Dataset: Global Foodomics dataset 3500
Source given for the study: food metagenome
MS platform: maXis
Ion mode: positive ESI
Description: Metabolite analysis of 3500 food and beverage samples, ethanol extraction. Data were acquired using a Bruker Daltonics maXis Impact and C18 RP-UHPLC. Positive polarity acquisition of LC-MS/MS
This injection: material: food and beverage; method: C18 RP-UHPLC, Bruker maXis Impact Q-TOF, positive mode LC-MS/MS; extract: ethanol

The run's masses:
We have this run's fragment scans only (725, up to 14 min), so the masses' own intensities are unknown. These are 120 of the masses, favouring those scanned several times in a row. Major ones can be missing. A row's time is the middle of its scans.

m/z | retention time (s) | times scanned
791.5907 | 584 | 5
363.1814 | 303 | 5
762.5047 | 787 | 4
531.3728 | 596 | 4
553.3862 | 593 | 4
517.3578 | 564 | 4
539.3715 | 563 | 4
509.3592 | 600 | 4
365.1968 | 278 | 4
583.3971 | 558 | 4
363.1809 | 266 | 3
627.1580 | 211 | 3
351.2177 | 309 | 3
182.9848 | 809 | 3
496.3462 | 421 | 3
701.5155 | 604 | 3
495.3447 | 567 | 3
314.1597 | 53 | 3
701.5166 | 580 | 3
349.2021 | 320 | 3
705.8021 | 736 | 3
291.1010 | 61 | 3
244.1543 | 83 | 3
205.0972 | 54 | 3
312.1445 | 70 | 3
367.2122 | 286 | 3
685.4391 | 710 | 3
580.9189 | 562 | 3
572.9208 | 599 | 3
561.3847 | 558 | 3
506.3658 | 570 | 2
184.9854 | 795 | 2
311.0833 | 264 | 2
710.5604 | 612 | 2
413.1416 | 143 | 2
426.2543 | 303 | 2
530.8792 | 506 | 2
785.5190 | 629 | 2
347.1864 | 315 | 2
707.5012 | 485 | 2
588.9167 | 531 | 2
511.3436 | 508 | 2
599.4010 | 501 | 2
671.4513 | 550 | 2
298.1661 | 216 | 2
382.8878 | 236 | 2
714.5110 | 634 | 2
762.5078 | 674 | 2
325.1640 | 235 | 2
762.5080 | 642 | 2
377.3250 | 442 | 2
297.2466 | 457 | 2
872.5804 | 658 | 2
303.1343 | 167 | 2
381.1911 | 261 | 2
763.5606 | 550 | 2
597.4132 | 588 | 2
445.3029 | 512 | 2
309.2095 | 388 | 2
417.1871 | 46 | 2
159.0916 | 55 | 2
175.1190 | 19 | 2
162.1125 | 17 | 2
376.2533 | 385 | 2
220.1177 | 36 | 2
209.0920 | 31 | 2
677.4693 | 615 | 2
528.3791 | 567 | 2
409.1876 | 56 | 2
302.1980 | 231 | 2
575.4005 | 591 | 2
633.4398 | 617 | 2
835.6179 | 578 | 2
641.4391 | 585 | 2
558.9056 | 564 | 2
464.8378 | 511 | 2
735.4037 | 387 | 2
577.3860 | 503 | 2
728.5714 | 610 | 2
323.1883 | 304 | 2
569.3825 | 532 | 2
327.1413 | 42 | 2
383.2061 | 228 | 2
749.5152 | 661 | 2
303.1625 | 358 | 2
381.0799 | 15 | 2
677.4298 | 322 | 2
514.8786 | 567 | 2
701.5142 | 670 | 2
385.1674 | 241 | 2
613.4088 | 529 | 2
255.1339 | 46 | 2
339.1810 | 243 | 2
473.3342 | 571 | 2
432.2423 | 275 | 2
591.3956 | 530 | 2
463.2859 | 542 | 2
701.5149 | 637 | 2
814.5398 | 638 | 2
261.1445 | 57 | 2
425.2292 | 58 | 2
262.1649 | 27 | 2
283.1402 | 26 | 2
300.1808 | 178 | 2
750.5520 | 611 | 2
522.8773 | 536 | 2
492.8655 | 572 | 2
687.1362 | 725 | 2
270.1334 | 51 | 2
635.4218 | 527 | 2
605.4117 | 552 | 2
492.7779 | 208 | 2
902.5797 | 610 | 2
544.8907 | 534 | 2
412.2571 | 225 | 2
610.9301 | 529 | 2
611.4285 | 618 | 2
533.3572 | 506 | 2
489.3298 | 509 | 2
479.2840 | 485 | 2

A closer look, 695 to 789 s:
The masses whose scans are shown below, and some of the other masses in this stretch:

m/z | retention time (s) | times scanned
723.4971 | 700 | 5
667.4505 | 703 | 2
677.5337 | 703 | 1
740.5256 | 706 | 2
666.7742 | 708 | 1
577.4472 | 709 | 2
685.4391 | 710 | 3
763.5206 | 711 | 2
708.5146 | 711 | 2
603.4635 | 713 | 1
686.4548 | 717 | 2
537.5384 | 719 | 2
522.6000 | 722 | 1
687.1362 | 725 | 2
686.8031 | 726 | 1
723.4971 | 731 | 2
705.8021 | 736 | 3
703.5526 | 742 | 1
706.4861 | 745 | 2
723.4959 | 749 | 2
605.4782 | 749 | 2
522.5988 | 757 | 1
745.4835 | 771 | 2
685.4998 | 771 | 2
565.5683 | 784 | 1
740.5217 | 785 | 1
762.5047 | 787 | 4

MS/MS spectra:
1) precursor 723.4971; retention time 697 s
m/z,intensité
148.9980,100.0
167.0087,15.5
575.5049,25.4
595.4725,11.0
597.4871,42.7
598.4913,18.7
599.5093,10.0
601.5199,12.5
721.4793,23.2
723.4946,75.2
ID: [M+Na]+ of C39H73O8P; a weak lead is CCCCCC=CCC=CCCCCCCCC(=O)OCC(COP(=O)(O)OCC)OC(=O)CCCCCCCCCCCCCCC or something close to it.
Annotated peaks: 148.9980 = C2H7NaO4P+ | 167.0087 = C2H9NaO5P+ | 575.5049 = C37H67O4+ loss of C2H6NaO4P | 723.4946 = precursor

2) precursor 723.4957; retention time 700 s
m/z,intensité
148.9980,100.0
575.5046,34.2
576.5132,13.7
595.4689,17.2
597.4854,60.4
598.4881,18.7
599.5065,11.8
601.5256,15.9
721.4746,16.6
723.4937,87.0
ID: [M+Na]+ of C39H73O8P; a weak lead is CCCCCC=CCC=CCCCCCCCC(=O)OCC(COP(=O)(O)OCC)OC(=O)CCCCCCCCCCCCCCC or something close to it. Likely class: Glycerophospholipids.
Annotated peaks: 148.9980 = C2H7NaO4P+ | 575.5046 = C37H67O4+ loss of C2H6NaO4P | 576.5132 = C37H68O4+• | 723.4937 = precursor

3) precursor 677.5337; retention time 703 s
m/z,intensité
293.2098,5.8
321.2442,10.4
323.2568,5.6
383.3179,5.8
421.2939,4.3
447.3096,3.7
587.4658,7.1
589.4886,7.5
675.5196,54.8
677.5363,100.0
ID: Tentative composition C39H74NaO7+.

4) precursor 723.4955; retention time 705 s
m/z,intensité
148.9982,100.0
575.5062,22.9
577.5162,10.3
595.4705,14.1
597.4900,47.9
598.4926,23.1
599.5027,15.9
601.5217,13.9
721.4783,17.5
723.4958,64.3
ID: [M+Na]+ of C39H73O8P; a weak lead is CCCCCC=CCC=CCCCCCCCC(=O)OCC(COP(=O)(O)OCC)OC(=O)CCCCCCCCCCCCCCC or something close to it. Likely class: Glycerophospholipids.
Annotated peaks: 148.9982 = C2H7NaO4P+ | 599.5027 = C37H68NaO4+ loss of C2H5O4P | 723.4958 = precursor

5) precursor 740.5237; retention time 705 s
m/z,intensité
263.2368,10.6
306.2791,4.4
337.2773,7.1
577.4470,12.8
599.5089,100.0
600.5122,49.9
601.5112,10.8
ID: Composition C41H75NO8P+; not identified further.

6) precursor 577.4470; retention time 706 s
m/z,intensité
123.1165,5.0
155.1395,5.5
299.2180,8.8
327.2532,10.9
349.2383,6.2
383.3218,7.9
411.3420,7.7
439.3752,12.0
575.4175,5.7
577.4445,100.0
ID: Tentative composition C33H62NaO6+. A better scan would help confirm this.

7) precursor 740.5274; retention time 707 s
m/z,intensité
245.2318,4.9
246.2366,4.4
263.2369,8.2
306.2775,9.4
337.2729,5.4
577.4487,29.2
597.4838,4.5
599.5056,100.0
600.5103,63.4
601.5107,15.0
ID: Likely formula C41H74NO8P ([M+H]+, ion C41H75NO8P+). Likely class: Glycerophospholipids.
Annotated peaks: 263.2369 = C18H31O+ | 337.2729 = C21H37O3+ | 597.4838 = C32H70O7P+ loss of C9H5NO | 599.5056 = C39H67O4+ loss of C2H8NO4P | 600.5103 = C35H71NO4P+ loss of C6H4O4

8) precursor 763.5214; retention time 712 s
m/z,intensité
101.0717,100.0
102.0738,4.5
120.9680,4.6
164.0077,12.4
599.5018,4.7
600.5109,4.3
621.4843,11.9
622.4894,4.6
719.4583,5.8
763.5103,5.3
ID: Tentative composition C42H77NaO8P+. This ion alone may not settle the call.

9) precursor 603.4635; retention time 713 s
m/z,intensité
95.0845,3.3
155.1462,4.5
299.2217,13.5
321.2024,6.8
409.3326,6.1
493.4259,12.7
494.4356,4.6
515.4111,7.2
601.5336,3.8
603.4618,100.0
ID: Tentative composition C35H64NaO6+.
Annotated peaks: 95.0845 = C7H11+ | 299.2217 = C17H31O4+ | 321.2024 = C17H30NaO4+ | 409.3326 = C25H45O4+ loss of C10H19NaO2 | 493.4259 = C31H57O4+ loss of C4H7NaO2 | 515.4111 = C33H55O4+ | 603.4618 = precursor

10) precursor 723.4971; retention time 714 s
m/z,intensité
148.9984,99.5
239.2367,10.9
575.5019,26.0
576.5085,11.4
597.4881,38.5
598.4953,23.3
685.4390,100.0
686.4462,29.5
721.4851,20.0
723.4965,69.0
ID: Tentative composition C39H73NaO8P+.

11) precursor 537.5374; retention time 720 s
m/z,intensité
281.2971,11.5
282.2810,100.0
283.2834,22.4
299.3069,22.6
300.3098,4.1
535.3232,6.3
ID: Tentative composition C34H69N2O2+. A better scan would help confirm this.

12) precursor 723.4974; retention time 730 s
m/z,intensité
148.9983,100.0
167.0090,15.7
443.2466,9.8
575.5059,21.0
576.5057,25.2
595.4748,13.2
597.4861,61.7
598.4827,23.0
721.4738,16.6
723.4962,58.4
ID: Tentative composition C39H73NaO8P+. A better scan would help confirm this.
Possible structures for C39H73O8P [M+Na]+ (probability): 1-palmitoyl-2-linoleoyl-glycero-3-phosphoethanol, CCCCCC=CCC=CCCCCCCCC(=O)OC(COC(=O)CCCCCCCCCCCCCCC)COP(=O)(O)OCC, p=0.13 | CCCCCC=CCC=CCCCCCCCC(=O)OC(COC(=O)C(C)CCCCCCCCCCCCC)COP(=O)(O)OCC, p=0.05 | CCCC=CCC=CCCCCCCCC(=O)OC(COC(=O)CCCCCCCCCCCCCCCCC)COP(=O)(O)OCC, p=0.04 | CCCCC=CCC=CCCCCCCCC(=O)OC(COC(=O)CCCCCCCCCCCCCCCC)COP(=O)(O)OCC, p=0.03 | not listed, p=0.75
Annotated peaks: 148.9983 = C2H7NaO4P+ | 575.5059 = C37H67O4+ loss of C2H6NaO4P | 723.4962 = precursor

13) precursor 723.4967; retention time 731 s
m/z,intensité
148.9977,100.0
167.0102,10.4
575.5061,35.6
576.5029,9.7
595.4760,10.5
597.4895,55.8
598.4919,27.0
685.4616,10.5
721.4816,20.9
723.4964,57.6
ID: Tentative composition C39H73NaO8P+. A better scan would help confirm this.
Possible structures for C39H73O8P [M+Na]+ (probability): 1-palmitoyl-2-linoleoyl-glycero-3-phosphoethanol, CCCCCC=CCC=CCCCCCCCC(=O)OC(COC(=O)CCCCCCCCCCCCCCC)COP(=O)(O)OCC, p=0.13 | CCCCCC=CCC=CCCCCCCCC(=O)OC(COC(=O)C(C)CCCCCCCCCCCCC)COP(=O)(O)OCC, p=0.05 | CCCC=CCC=CCCCCCCCC(=O)OC(COC(=O)CCCCCCCCCCCCCCCCC)COP(=O)(O)OCC, p=0.04 | CCCCC=CCC=CCCCCCCCC(=O)OC(COC(=O)CCCCCCCCCCCCCCCC)COP(=O)(O)OCC, p=0.03 | not listed, p=0.75
Annotated peaks: 148.9977 = C2H7NaO4P+ | 723.4964 = precursor

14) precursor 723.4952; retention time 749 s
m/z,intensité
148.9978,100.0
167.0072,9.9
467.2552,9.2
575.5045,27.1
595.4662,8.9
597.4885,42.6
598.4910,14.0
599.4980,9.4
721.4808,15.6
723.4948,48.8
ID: [M+Na]+ of C39H73O8P; a weak lead is CCCCCC=CCC=CCCCCCCCC(=O)OCC(COP(=O)(O)OCC)OC(=O)CCCCCCCCCCCCCCC or something close to it. Likely class: Glycerophospholipids.
Annotated peaks: 148.9978 = C2H7NaO4P+ | 167.0072 = C2H9NaO5P+ | 467.2552 = C23H41NaO6P+ | 575.5045 = C37H67O4+ loss of C2H6NaO4P | 599.4980 = C37H68NaO4+ loss of C2H5O4P | 723.4948 = precursor

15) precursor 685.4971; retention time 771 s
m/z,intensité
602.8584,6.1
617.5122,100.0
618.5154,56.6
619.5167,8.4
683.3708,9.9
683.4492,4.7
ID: Formula candidates: C35H70N2NaO9+, score 0.11.

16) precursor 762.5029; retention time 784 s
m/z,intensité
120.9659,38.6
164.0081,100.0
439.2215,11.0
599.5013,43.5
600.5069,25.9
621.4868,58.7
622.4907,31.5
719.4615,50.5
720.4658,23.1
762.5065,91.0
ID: Composition C41H74NNaO8P+; not identified further. Likely class: Glycerophospholipids.
Annotated peaks: 164.0081 = C2H8NNaO4P+ | 439.2215 = C21H37NaO6P+ | 622.4907 = C35H70NNaO4P+ loss of C6H4O4 | 719.4615 = C39H69NaO8P+ loss of C2H5N | 762.5065 = precursor

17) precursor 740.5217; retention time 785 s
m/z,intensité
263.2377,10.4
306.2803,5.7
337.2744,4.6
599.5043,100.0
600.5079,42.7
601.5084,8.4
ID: Level 3: PE 36:4 | C41H74NO8P | [M+H]+.
Annotated peaks: 263.2377 = C18H31O+ | 306.2803 = C20H36NO+ | 337.2744 = C21H37O3+ | 599.5043 = C39H67O4+ loss of C2H8NO4P

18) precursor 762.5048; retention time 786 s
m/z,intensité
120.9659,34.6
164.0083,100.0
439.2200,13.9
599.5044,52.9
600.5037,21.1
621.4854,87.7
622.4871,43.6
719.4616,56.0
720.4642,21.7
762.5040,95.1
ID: Elutes with scan 17, and together they fit one molecule, C41H74NO8P, as [M+H]+ there and [M+Na]+ here. The ion is then C41H74NNaO8P+.
Annotated peaks: 164.0083 = C2H8NNaO4P+ | 599.5044 = C39H67O4+ loss of C2H7NNaO4P | 719.4616 = C39H69NaO8P+ loss of C2H5N | 762.5040 = precursor

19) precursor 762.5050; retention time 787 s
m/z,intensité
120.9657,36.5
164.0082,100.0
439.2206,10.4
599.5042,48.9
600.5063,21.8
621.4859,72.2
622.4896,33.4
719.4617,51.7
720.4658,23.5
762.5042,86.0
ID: Appears at about the same time as scan 17, and together they fit one molecule, C41H74NO8P, as [M+H]+ there and [M+Na]+ here. So this ion is probably C41H74NNaO8P+.
Annotated peaks: 164.0082 = C2H8NNaO4P+ | 439.2206 = C21H37NaO6P+ | 599.5042 = C39H67O4+ loss of C2H7NNaO4P | 719.4617 = C39H69NaO8P+ loss of C2H5N | 762.5042 = precursor

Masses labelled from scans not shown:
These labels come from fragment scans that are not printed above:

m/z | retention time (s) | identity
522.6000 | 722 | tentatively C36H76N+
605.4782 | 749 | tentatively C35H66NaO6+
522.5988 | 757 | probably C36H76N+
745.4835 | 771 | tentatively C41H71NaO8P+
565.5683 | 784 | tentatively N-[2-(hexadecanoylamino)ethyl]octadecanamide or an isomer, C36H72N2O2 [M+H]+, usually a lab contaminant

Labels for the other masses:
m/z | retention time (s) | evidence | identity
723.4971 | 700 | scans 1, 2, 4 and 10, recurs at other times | tentatively CCCCCC=CCC=CCCCCCCCC(=O)OCC(COP(=O)(O)OCC)OC(=O)CCCCCCCCCCCCCCC or an isomer, C39H73O8P [M+Na]+ (perhaps background, or a peak's tail)
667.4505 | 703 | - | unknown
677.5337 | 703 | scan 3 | tentatively C39H74NaO7+
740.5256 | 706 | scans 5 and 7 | probably C41H74NO8P [M+H]+
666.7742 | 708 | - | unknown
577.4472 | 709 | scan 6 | tentatively C33H62NaO6+
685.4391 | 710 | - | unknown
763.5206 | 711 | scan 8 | tentatively C42H77NaO8P+
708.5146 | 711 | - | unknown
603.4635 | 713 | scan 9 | tentatively C35H64NaO6+
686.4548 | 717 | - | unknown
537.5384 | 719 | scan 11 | tentatively C34H69N2O2+
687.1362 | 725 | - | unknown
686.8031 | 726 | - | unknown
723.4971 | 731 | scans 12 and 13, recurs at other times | tentatively C39H73NaO8P+ (perhaps background, or a peak's tail)
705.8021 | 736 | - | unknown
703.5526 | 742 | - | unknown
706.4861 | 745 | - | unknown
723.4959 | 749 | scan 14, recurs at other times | tentatively CCCCCC=CCC=CCCCCCCCC(=O)OCC(COP(=O)(O)OCC)OC(=O)CCCCCCCCCCCCCCC or an isomer, C39H73O8P [M+Na]+ (perhaps background, or a peak's tail)
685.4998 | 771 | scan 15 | unknown
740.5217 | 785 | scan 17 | PE 36:4, C41H74NO8P [M+H]+
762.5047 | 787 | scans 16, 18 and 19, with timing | probably [M+Na]+ of the molecule that gives 740.5217 (PE 36:4)

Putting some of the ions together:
- At 785 s, 2 masses probably come from one molecule, PE 36:4 (C41H74NO8P): 740.5217 [M+H]+ and 762.5047 [M+Na]+.